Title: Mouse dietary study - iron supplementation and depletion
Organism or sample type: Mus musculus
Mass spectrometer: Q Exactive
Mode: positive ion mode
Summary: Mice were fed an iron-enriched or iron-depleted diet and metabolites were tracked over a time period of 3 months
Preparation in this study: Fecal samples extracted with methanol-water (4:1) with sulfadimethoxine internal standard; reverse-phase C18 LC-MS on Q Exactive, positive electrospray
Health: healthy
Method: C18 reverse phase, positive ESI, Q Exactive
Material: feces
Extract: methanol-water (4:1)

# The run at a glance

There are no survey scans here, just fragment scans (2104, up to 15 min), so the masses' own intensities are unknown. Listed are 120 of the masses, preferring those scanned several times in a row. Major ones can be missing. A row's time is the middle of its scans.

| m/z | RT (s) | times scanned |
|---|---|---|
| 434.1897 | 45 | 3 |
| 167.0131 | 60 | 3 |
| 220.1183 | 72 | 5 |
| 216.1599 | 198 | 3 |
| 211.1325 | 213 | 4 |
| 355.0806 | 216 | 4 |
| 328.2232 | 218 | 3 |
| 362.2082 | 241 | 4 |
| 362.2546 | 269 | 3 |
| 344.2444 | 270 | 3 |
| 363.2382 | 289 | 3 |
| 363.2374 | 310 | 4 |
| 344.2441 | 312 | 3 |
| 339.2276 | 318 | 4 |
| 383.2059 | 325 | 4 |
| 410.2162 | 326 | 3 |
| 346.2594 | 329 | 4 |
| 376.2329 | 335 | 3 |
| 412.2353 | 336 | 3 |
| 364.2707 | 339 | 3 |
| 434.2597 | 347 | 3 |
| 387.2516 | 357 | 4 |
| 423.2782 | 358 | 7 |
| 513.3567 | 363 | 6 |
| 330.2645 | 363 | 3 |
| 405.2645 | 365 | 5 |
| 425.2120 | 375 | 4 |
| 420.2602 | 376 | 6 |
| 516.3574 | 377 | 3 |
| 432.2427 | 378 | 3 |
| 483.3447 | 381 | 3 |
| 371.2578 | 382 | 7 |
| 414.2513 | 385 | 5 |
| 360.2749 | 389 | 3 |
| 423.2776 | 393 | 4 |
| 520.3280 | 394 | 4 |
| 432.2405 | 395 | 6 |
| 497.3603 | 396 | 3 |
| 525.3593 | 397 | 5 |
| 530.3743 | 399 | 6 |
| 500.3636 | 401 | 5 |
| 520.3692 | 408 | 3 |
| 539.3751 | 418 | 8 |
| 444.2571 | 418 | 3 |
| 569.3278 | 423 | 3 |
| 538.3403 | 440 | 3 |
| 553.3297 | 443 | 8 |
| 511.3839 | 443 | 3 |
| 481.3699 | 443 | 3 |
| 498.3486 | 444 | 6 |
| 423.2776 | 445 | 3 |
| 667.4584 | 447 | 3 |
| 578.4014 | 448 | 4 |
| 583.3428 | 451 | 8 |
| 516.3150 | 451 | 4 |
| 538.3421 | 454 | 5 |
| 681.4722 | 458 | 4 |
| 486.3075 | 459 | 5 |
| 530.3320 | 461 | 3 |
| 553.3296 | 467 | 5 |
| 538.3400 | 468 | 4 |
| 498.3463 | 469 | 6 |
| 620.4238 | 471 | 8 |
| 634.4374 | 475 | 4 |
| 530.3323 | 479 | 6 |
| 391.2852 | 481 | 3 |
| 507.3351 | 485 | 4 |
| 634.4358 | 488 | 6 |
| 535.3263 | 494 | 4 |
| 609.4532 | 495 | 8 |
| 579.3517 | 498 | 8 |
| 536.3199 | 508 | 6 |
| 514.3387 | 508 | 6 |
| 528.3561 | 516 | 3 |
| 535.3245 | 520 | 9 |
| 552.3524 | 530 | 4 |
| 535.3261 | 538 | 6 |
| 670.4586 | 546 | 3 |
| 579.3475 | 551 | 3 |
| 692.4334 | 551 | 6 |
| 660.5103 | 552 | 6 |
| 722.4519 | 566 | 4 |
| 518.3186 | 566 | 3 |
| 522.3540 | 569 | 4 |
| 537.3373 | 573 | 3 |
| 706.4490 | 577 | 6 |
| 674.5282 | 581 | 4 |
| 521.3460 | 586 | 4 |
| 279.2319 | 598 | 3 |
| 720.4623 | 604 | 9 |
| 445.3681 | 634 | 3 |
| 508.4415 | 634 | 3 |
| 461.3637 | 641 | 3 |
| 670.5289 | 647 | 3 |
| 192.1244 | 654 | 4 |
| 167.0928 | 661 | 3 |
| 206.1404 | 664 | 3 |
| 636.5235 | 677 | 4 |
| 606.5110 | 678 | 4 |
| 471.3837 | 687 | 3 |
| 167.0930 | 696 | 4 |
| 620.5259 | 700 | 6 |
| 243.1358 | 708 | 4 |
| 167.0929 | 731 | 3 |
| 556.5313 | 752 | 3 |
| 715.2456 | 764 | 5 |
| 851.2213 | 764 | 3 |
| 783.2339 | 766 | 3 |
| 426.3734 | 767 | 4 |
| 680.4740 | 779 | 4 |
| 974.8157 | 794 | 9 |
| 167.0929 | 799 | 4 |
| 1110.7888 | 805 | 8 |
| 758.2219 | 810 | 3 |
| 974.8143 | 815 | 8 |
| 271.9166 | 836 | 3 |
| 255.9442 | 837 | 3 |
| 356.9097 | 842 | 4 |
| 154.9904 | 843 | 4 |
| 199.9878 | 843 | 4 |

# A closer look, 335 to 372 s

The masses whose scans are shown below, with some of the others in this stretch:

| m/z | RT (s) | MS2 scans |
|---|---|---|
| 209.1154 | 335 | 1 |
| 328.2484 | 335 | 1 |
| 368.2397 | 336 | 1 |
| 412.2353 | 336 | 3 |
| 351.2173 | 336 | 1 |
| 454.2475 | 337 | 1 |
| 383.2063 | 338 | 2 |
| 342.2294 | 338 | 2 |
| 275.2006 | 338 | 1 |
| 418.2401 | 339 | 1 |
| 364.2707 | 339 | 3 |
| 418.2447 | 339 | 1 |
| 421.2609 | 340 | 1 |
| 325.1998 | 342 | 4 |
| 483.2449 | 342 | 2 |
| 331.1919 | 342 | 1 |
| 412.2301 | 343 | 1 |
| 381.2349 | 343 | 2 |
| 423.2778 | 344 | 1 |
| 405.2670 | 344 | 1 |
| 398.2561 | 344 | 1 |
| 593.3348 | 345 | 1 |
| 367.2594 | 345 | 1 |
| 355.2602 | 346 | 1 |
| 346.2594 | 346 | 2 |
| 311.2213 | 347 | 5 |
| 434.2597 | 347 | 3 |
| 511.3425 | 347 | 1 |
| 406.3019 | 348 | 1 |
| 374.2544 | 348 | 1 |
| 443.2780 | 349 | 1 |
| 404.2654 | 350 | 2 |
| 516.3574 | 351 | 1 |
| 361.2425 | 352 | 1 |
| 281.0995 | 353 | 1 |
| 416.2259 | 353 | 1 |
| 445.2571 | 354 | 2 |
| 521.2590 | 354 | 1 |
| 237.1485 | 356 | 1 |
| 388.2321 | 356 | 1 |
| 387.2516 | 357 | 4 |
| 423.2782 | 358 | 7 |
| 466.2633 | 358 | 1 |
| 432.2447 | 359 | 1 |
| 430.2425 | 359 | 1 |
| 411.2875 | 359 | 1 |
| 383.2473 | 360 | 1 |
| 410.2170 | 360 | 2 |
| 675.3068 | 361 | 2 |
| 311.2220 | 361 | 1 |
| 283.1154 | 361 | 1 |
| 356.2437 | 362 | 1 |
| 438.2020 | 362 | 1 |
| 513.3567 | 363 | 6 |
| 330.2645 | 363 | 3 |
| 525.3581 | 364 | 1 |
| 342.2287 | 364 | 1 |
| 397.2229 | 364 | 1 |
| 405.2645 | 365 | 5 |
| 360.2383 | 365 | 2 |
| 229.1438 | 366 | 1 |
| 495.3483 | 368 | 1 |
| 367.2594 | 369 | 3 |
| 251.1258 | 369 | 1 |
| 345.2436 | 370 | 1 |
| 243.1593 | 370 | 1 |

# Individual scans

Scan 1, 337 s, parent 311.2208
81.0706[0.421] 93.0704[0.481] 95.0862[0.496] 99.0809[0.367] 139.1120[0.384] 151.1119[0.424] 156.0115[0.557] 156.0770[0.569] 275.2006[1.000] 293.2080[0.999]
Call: Composition C18H31O4+; not identified further. (p = 1.00).
Annotated peaks: 81.0706 C6H9+; 93.0704 C7H9+; 95.0862 C7H11+; 99.0809 C6H11O+; 139.1120 C9H15O+ loss of C9H16O3; 151.1119 C10H15O+ loss of C8H16O3; 275.2006 C18H27O2+ loss of 2 H2O

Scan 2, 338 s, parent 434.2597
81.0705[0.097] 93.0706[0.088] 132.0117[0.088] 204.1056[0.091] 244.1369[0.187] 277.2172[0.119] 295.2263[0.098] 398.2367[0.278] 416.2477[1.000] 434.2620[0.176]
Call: Ion C21H40NO6S+, likely [M+H]+ of C21H39NO6S; structure open. (p = 0.89).
Annotated peaks: 81.0705 C6H9+; 93.0706 C7H9+; 132.0117 C4H6NO2S+; 204.1056 C9H18NO2S+; 244.1369 C12H22NO2S+ loss of C9H18O4; 277.2172 C18H29O2+; 398.2367 C21H36NO4S+ loss of 2 H2O; 416.2477 C21H38NO5S+ loss of H2O; 434.2620 C21H40NO6S+ (precursor)

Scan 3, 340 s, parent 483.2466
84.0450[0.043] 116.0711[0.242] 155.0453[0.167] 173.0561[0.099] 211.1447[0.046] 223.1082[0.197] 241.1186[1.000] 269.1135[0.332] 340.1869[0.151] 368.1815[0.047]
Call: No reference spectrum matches. No formula scored well. Fragments with one fitting formula: 173.0561 C6H9N2O4+, 155.0453 C6H7N2O3+, 116.0711 C5H10NO2+.

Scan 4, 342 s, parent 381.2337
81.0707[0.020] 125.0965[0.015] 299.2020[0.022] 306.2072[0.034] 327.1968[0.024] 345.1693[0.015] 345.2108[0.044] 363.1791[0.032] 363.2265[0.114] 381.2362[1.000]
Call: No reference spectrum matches. No formula scored well. Fragments with one fitting formula: 125.0965 C8H13O+, 81.0707 C6H9+.

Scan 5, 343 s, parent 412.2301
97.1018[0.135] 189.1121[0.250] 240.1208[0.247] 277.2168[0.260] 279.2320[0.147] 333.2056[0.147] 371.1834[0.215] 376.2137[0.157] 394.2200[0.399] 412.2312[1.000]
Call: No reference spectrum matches. Candidate ion formulas, none certain: C19H35NNaO7+, score 0.50. If right, neutral C19H35NO7, [M+Na]+. Assuming C19H35NNaO7+: assigned ions: 394.2200 C19H33NNaO6+, 333.2056 C18H30NaO4+, 277.2168 C18H29O2+, 240.1208 C10H19NNaO4+, 189.1121 C9H17O4+, 97.1018 C7H13+. Neutral losses: H2O to 394.2200.

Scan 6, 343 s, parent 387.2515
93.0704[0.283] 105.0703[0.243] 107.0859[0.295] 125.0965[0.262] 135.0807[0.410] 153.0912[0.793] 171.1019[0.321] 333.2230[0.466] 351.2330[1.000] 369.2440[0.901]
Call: Ion formula probably C22H36NaO4+. (p = 0.66).
Annotated peaks: 93.0704 C7H9+; 105.0703 C8H9+; 107.0859 C8H11+; 125.0965 C8H13O+; 135.0807 C9H11O+; 153.0912 C9H13O2+; 171.1019 C9H15O3+

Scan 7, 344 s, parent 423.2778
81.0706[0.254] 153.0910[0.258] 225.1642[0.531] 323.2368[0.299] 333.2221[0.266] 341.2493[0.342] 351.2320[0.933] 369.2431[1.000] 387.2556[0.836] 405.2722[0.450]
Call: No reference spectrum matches. No formula scored well. Fragments with one fitting formula: 81.0706 C6H9+.

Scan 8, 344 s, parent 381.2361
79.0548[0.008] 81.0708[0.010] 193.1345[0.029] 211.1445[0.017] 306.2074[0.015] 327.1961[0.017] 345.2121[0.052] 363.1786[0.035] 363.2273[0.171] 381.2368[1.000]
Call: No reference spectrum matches. No formula scored well. Neutral losses: H2O to 363.2273. Fragments with one fitting formula: 81.0708 C6H9+.

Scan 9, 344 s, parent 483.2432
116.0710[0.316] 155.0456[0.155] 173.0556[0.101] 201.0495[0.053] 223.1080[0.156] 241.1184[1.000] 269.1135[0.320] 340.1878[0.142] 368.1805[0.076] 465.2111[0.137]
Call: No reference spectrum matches. No formula scored well. Fragments with one fitting formula: 173.0556 C6H9N2O4+, 155.0456 C6H7N2O3+, 116.0710 C5H10NO2+.

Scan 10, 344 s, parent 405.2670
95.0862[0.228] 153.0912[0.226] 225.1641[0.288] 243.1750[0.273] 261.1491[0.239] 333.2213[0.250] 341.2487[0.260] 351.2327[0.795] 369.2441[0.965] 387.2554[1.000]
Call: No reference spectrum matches. No formula scored well. Fragments with one fitting formula: 95.0862 C7H11+.

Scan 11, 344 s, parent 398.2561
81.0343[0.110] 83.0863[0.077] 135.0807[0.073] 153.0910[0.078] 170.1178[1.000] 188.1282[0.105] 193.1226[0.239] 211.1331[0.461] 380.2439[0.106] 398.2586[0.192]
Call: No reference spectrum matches. Candidate ion formulas, none certain: C21H36NO6+, score 0.78. Assuming C21H36NO6+: fragment formulas: 380.2439 C21H34NO5+, 211.1331 C12H19O3+, 193.1226 C12H17O2+, 188.1282 C9H18NO3+, 170.1178 C9H16NO2+, 153.0910 C9H13O2+, 135.0807 C9H11O+, 83.0863 C6H11+, 81.0343 C5H5O+.

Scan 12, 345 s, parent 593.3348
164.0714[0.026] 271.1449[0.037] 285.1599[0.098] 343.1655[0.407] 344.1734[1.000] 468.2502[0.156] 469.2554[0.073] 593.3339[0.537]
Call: Ion C33H45N4O6+, likely [M+H]+ of C33H44N4O6; structure open. (p = 0.74). Likely class: Tetrapyrroles and derivatives.
Chance of each structure for C33H44N4O6 [M+H]+: CCC1=C(C)C(Cc2[nH]c(C=C3N=C(CC4NC(=O)C(C)C4CC)C(C)=C3CCC(=O)O)c(CCC(=O)O)c2C)NC1=O (in silico) 16%; not listed 84%
Annotated peaks: 285.1599 C17H21N2O2+; 343.1655 C19H23N2O4+; 344.1734 C19H24N2O4+•; 468.2502 C26H34N3O5+ loss of C7H11NO; 593.3339 C33H45N4O6+ (precursor)

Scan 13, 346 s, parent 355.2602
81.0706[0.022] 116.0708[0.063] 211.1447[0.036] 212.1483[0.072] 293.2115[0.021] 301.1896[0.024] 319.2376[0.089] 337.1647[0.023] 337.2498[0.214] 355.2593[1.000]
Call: Ion formula probably C19H35N2O4+. (p = 0.80).
Annotated peaks: 81.0706 C6H9+; 116.0708 C5H10NO2+; 211.1447 C11H19N2O2+ loss of C8H16O2; 293.2115 C18H29O3+ loss of CH6N2O; 319.2376 C19H31N2O2+ loss of 2 H2O; 337.2498 C19H33N2O3+ loss of H2O; 355.2593 C19H35N2O4+ (precursor)

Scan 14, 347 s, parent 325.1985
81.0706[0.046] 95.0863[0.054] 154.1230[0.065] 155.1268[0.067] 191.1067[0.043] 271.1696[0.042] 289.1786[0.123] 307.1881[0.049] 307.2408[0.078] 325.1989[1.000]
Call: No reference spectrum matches. No formula scored well. Neutral losses: H2O to 307.1881, 2 H2O to 289.1786. Fragments with one fitting formula: 95.0863 C7H11+, 81.0706 C6H9+.

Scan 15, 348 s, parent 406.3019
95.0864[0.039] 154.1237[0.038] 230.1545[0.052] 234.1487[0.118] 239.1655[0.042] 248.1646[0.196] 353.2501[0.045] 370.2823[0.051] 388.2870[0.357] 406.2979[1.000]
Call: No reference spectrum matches. No formula scored well. Neutral losses: 2 H2O to 370.2823. Fragments with one fitting formula: 154.1237 C9H16NO+, 95.0864 C7H11+.

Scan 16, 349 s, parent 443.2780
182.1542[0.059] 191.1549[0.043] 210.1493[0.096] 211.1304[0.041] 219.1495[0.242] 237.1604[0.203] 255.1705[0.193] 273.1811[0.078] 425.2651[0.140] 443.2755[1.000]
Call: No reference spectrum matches. No formula scored well.

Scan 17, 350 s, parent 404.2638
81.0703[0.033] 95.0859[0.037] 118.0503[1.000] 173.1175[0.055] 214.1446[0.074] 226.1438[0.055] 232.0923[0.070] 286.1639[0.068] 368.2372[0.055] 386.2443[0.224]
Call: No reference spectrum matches. Candidate ion formulas, none certain: C20H38NO7+, score 0.11. Fragments with one fitting formula: 118.0503 C4H8NO3+.

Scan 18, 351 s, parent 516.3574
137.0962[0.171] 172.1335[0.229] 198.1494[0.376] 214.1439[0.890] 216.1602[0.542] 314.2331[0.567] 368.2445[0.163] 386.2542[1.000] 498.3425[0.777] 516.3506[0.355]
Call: Ion formula probably C27H50NO8+. (p = 0.88).
Annotated peaks: 137.0962 C9H13O+; 172.1335 C9H18NO2+; 198.1494 C11H20NO2+; 214.1439 C11H20NO3+; 216.1602 C11H22NO3+; 314.2331 C17H32NO4+; 368.2445 C20H34NO5+ loss of C7H16O3; 386.2542 C20H36NO6+ loss of C7H14O2; 498.3425 C27H48NO7+ loss of H2O; 516.3506 C27H50NO8+ (precursor)

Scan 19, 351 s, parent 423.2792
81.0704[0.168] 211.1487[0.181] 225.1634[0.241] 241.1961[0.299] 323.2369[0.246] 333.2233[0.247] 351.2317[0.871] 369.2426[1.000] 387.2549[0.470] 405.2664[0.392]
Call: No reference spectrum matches. No formula scored well. Fragments with one fitting formula: 81.0704 C6H9+.

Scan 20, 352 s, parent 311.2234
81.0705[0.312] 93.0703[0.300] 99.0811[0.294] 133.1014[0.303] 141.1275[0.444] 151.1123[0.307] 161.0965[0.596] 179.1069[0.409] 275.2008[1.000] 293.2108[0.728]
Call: Ion formula probably C18H31O4+. (p = 0.88).
Annotated peaks: 81.0705 C6H9+; 93.0703 C7H9+; 99.0811 C6H11O+; 133.1014 C10H13+ loss of C8H18O4; 141.1275 C9H17O+ loss of C9H14O3; 151.1123 C10H15O+ loss of C8H16O3; 161.0965 C11H13O+; 179.1069 C11H15O2+ loss of C7H16O2; 275.2008 C18H27O2+ loss of 2 H2O; 293.2108 C18H29O3+ loss of H2O

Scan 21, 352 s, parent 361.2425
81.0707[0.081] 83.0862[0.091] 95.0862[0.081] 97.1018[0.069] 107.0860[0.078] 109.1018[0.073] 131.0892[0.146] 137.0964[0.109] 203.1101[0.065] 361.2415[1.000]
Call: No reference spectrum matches. Candidate ion formulas, none certain: C19H37O4S+, score 0.21. Fragments with one fitting formula: 109.1018 C8H13+, 107.0860 C8H11+, 97.1018 C7H13+, 95.0862 C7H11+, 83.0862 C6H11+, 81.0707 C6H9+.

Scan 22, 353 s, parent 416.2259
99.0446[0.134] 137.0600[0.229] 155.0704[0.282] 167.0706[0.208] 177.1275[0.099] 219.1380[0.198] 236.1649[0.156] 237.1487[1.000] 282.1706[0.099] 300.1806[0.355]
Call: Ion formula probably C20H34NO8+. (p = 0.69).
Annotated peaks: 99.0446 C5H7O2+; 137.0600 C8H9O2+; 155.0704 C8H11O3+; 167.0706 C9H11O3+; 177.1275 C12H17O+; 219.1380 C14H19O2+ loss of C6H15NO6; 236.1649 C14H22NO2+ loss of C6H12O6; 237.1487 C14H21O3+ loss of C6H13NO5; 282.1706 C15H24NO4+ loss of C5H10O4; 300.1806 C15H26NO5+ loss of C5H8O3

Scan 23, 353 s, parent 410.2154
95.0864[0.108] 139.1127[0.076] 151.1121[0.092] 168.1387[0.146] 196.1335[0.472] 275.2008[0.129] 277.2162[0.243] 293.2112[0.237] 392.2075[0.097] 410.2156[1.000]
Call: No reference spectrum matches. Candidate ion formulas, none certain: C19H33NNaO7+, score 0.37. Fragments with one fitting formula: 139.1127 C9H15O+, 95.0864 C7H11+.

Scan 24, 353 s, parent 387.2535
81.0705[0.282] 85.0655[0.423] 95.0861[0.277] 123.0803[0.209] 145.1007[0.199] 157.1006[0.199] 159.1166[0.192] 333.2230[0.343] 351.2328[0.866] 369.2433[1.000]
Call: Composition C24H35O4+; not identified further. (p = 1.00). Likely class: Steroids and steroid derivatives.
Annotated peaks: 81.0705 C6H9+; 85.0655 C5H9O+; 95.0861 C7H11+; 123.0803 C8H11O+; 159.1166 C12H15+; 333.2230 C24H29O+ loss of 3 H2O; 351.2328 C24H31O2+ loss of 2 H2O; 369.2433 C24H33O3+ loss of H2O

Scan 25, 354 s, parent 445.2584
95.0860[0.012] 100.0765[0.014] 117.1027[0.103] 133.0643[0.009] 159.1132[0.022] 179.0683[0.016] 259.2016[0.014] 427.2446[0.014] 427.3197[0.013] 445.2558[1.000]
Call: Composition C24H38NaO6+; not identified further. This ion alone may not settle the call.

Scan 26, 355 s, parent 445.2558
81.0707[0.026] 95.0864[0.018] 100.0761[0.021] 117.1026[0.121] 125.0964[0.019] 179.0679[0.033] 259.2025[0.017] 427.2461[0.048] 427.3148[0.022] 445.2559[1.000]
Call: Ion formula probably C24H38NaO6+.

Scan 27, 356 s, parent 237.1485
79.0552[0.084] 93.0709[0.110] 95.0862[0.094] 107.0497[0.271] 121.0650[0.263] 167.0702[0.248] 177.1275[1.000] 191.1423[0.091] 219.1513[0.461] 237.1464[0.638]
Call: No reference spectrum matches. No formula scored well. Neutral losses: C2H4O2 to 177.1275. Fragments with one fitting formula: 107.0497 C7H7O+, 95.0862 C7H11+, 93.0709 C7H9+, 79.0552 C6H7+.

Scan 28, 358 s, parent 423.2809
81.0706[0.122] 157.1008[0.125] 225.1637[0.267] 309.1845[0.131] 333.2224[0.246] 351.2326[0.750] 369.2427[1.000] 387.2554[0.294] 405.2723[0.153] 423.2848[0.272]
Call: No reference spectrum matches. No formula scored well. Neutral losses: H2O to 405.2723. Fragments with one fitting formula: 81.0706 C6H9+.

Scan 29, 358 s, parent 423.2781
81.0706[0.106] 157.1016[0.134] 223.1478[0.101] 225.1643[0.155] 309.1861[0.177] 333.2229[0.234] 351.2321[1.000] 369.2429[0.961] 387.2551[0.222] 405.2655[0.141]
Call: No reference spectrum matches. Candidate ion formulas, none certain: C23H40N2O3P+, score 0.08. Fragments with one fitting formula: 157.1016 C12H13+, 81.0706 C6H9+.

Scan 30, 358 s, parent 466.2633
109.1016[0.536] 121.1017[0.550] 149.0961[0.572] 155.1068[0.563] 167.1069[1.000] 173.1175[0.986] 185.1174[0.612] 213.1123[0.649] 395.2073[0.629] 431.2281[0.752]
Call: Ion C21H40NO10+, likely [M+NH4]+ of C21H36O10; structure open. (p = 0.77).
Annotated peaks: 109.1016 C8H13+; 121.1017 C9H13+; 149.0961 C10H13O+; 155.1068 C9H15O2+; 167.1069 C10H15O2+; 173.1175 C9H17O3+; 185.1174 C10H17O3+; 213.1123 C11H17O4+; 395.2073 C21H31O7+; 431.2281 C21H35O9+ loss of H2O + NH3

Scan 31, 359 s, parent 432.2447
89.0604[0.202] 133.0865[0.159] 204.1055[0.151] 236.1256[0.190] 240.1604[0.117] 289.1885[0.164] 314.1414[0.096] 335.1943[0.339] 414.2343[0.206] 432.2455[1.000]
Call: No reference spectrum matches. No formula scored well. Neutral losses: H2O to 414.2343. Fragments with one fitting formula: 133.0865 C6H13O3+, 89.0604 C4H9O2+. Often a marker: 133.0865 (polyethylene glycol unit), 89.0604 (polyethylene glycol unit); isomers are possible.

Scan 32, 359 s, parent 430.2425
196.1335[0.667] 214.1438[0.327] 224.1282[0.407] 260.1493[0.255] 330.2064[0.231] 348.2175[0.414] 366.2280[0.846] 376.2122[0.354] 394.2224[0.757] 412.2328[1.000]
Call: Ion C21H36NO8+, likely [M+H]+ of C21H35NO8; structure open. (p = 0.82).
Annotated peaks: 196.1335 C11H18NO2+; 214.1438 C11H20NO3+; 224.1282 C12H18NO3+; 260.1493 C12H22NO5+ loss of C9H14O3; 330.2064 C20H28NO3+; 348.2175 C20H30NO4+; 366.2280 C20H32NO5+ loss of CH2O2 + H2O; 376.2122 C21H30NO5+ loss of 3 H2O; 394.2224 C21H32NO6+ loss of 2 H2O; 412.2328 C21H34NO7+ loss of H2O

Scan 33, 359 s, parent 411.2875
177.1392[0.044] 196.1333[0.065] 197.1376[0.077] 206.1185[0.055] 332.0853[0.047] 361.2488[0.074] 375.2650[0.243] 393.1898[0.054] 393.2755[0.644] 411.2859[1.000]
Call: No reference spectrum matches. Candidate ion formulas, none certain: C22H39N2O5+, score 0.67. If right, neutral C22H38N2O5, [M+H]+. Assuming C22H39N2O5+: assigned ions: 393.2755 C22H37N2O4+, 375.2650 C22H35N2O3+, 361.2488 C21H33N2O3+, 206.1185 C12H16NO2+, 196.1333 C11H18NO2+, 177.1392 C11H17N2+.

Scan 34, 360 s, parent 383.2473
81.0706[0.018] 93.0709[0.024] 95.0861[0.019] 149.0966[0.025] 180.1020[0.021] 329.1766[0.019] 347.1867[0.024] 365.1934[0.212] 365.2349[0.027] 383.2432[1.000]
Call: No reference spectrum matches. No formula scored well. Fragments with one fitting formula: 149.0966 C10H13O+, 95.0861 C7H11+, 93.0709 C7H9+, 81.0706 C6H9+.

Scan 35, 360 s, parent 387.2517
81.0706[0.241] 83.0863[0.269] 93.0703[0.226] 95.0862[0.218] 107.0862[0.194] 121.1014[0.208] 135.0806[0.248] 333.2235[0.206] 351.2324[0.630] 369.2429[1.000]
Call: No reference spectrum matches. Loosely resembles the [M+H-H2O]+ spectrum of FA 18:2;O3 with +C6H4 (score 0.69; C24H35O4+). Candidate ion formulas, none certain: C24H35O4+, score 0.86. Assuming C24H35O4+: assigned ions: 369.2429 C24H33O3+, 351.2324 C24H31O2+, 333.2235 C24H29O+, 135.0806 C9H11O+, 121.1014 C9H13+, 107.0862 C8H11+, 95.0862 C7H11+, 93.0703 C7H9+, 83.0863 C6H11+, 81.0706 C6H9+. Neutral losses: H2O to 369.2429, 2 H2O to 351.2324.

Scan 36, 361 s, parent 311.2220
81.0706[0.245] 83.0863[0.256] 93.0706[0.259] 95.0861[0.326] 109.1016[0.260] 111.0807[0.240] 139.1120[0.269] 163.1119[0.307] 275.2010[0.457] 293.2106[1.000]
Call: Composition C18H31O4+; not identified further. (p = 1.00). Likely class: Fatty Acyls.
Annotated peaks: 81.0706 C6H9+; 83.0863 C6H11+; 93.0706 C7H9+; 95.0861 C7H11+; 109.1016 C8H13+; 111.0807 C7H11O+; 139.1120 C9H15O+ loss of C9H16O3; 163.1119 C11H15O+ loss of C7H16O3; 275.2010 C18H27O2+ loss of 2 H2O

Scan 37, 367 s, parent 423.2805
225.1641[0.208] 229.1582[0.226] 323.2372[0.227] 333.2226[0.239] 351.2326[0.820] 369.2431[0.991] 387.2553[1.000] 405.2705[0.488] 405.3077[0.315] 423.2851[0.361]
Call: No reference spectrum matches. No formula scored well. Neutral losses: H2O to 405.2705.

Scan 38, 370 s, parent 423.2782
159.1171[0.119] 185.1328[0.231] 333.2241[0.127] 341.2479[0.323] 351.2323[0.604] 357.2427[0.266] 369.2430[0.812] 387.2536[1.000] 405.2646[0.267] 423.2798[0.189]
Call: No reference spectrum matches. No formula scored well. Fragments with one fitting formula: 159.1171 C12H15+.

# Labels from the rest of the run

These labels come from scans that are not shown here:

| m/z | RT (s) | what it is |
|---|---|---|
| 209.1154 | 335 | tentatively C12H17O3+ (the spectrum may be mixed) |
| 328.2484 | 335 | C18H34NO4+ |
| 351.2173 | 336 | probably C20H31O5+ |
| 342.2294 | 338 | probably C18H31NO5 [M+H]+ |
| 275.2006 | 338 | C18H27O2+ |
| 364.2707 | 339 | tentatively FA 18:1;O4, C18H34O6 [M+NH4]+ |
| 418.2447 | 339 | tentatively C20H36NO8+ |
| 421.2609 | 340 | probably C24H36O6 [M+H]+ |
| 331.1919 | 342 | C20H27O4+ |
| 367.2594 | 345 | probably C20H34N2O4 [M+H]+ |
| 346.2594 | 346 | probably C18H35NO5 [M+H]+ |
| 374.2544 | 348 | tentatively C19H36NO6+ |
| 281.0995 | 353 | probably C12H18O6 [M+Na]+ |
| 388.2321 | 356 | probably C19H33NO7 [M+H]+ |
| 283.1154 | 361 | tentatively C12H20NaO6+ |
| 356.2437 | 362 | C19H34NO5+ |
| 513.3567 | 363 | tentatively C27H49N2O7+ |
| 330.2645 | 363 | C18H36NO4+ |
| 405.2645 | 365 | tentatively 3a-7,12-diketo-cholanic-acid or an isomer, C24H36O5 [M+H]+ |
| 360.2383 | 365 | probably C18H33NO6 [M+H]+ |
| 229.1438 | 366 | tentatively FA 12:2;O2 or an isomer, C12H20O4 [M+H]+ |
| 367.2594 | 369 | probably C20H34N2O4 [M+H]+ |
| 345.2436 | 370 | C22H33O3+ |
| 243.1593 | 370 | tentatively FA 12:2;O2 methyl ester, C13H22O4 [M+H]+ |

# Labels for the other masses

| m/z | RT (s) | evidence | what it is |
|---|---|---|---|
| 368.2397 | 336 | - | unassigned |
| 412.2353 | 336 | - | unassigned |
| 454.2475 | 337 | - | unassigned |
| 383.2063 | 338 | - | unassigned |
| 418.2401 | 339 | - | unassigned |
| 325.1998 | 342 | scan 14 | unassigned |
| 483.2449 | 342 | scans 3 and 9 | unassigned |
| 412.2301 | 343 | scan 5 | unassigned |
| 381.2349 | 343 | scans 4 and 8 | unassigned |
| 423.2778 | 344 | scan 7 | unassigned |
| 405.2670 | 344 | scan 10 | unassigned |
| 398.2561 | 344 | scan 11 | unassigned |
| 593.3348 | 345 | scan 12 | probably C33H44N4O6 [M+H]+ |
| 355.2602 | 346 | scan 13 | tentatively C19H35N2O4+ |
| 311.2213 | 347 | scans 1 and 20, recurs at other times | C18H31O4+ (perhaps background, or a peak's tail) |
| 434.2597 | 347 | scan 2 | probably C21H39NO6S [M+H]+ |
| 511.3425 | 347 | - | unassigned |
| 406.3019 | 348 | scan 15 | unassigned |
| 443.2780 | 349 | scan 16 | unassigned |
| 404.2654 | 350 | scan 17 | unassigned |
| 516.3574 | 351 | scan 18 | tentatively C27H50NO8+ |
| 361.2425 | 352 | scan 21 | unassigned |
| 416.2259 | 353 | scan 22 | tentatively C20H34NO8+ |
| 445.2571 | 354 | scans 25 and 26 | probably C24H38NaO6+ |
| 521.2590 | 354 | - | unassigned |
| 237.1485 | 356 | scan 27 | unassigned |
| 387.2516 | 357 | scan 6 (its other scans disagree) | tentatively C22H36NaO4+ |
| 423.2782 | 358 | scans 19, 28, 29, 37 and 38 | unassigned |
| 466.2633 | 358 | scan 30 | probably C21H36O10 [M+NH4]+ |
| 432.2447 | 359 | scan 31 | unassigned |
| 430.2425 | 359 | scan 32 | probably C21H35NO8 [M+H]+ |
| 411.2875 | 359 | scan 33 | unassigned |
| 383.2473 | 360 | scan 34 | unassigned |
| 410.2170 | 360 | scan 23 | unassigned |
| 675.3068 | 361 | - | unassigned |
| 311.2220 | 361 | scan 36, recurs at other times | C18H31O4+ (perhaps background, or a peak's tail) |
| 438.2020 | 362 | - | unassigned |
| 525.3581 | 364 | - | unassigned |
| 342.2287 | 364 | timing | probably [M+H-H2O]+ of the molecule that gives 360.2383 (C18H33NO6) |
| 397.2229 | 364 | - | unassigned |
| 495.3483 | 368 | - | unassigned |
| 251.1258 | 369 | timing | probably [M+Na]+ of the molecule that gives 229.1438 (tentatively FA 12:2;O2 or an isomer) |

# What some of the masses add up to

- At 365 s, 2 masses probably come from one molecule, C18H33NO6: 360.2383 [M+H]+ and 342.2287 [M+H-H2O]+.
- At 366 s, 2 masses probably come from one molecule, tentatively FA 12:2;O2 or an isomer (C12H20O4): 229.1438 [M+H]+ and 251.1258 [M+Na]+.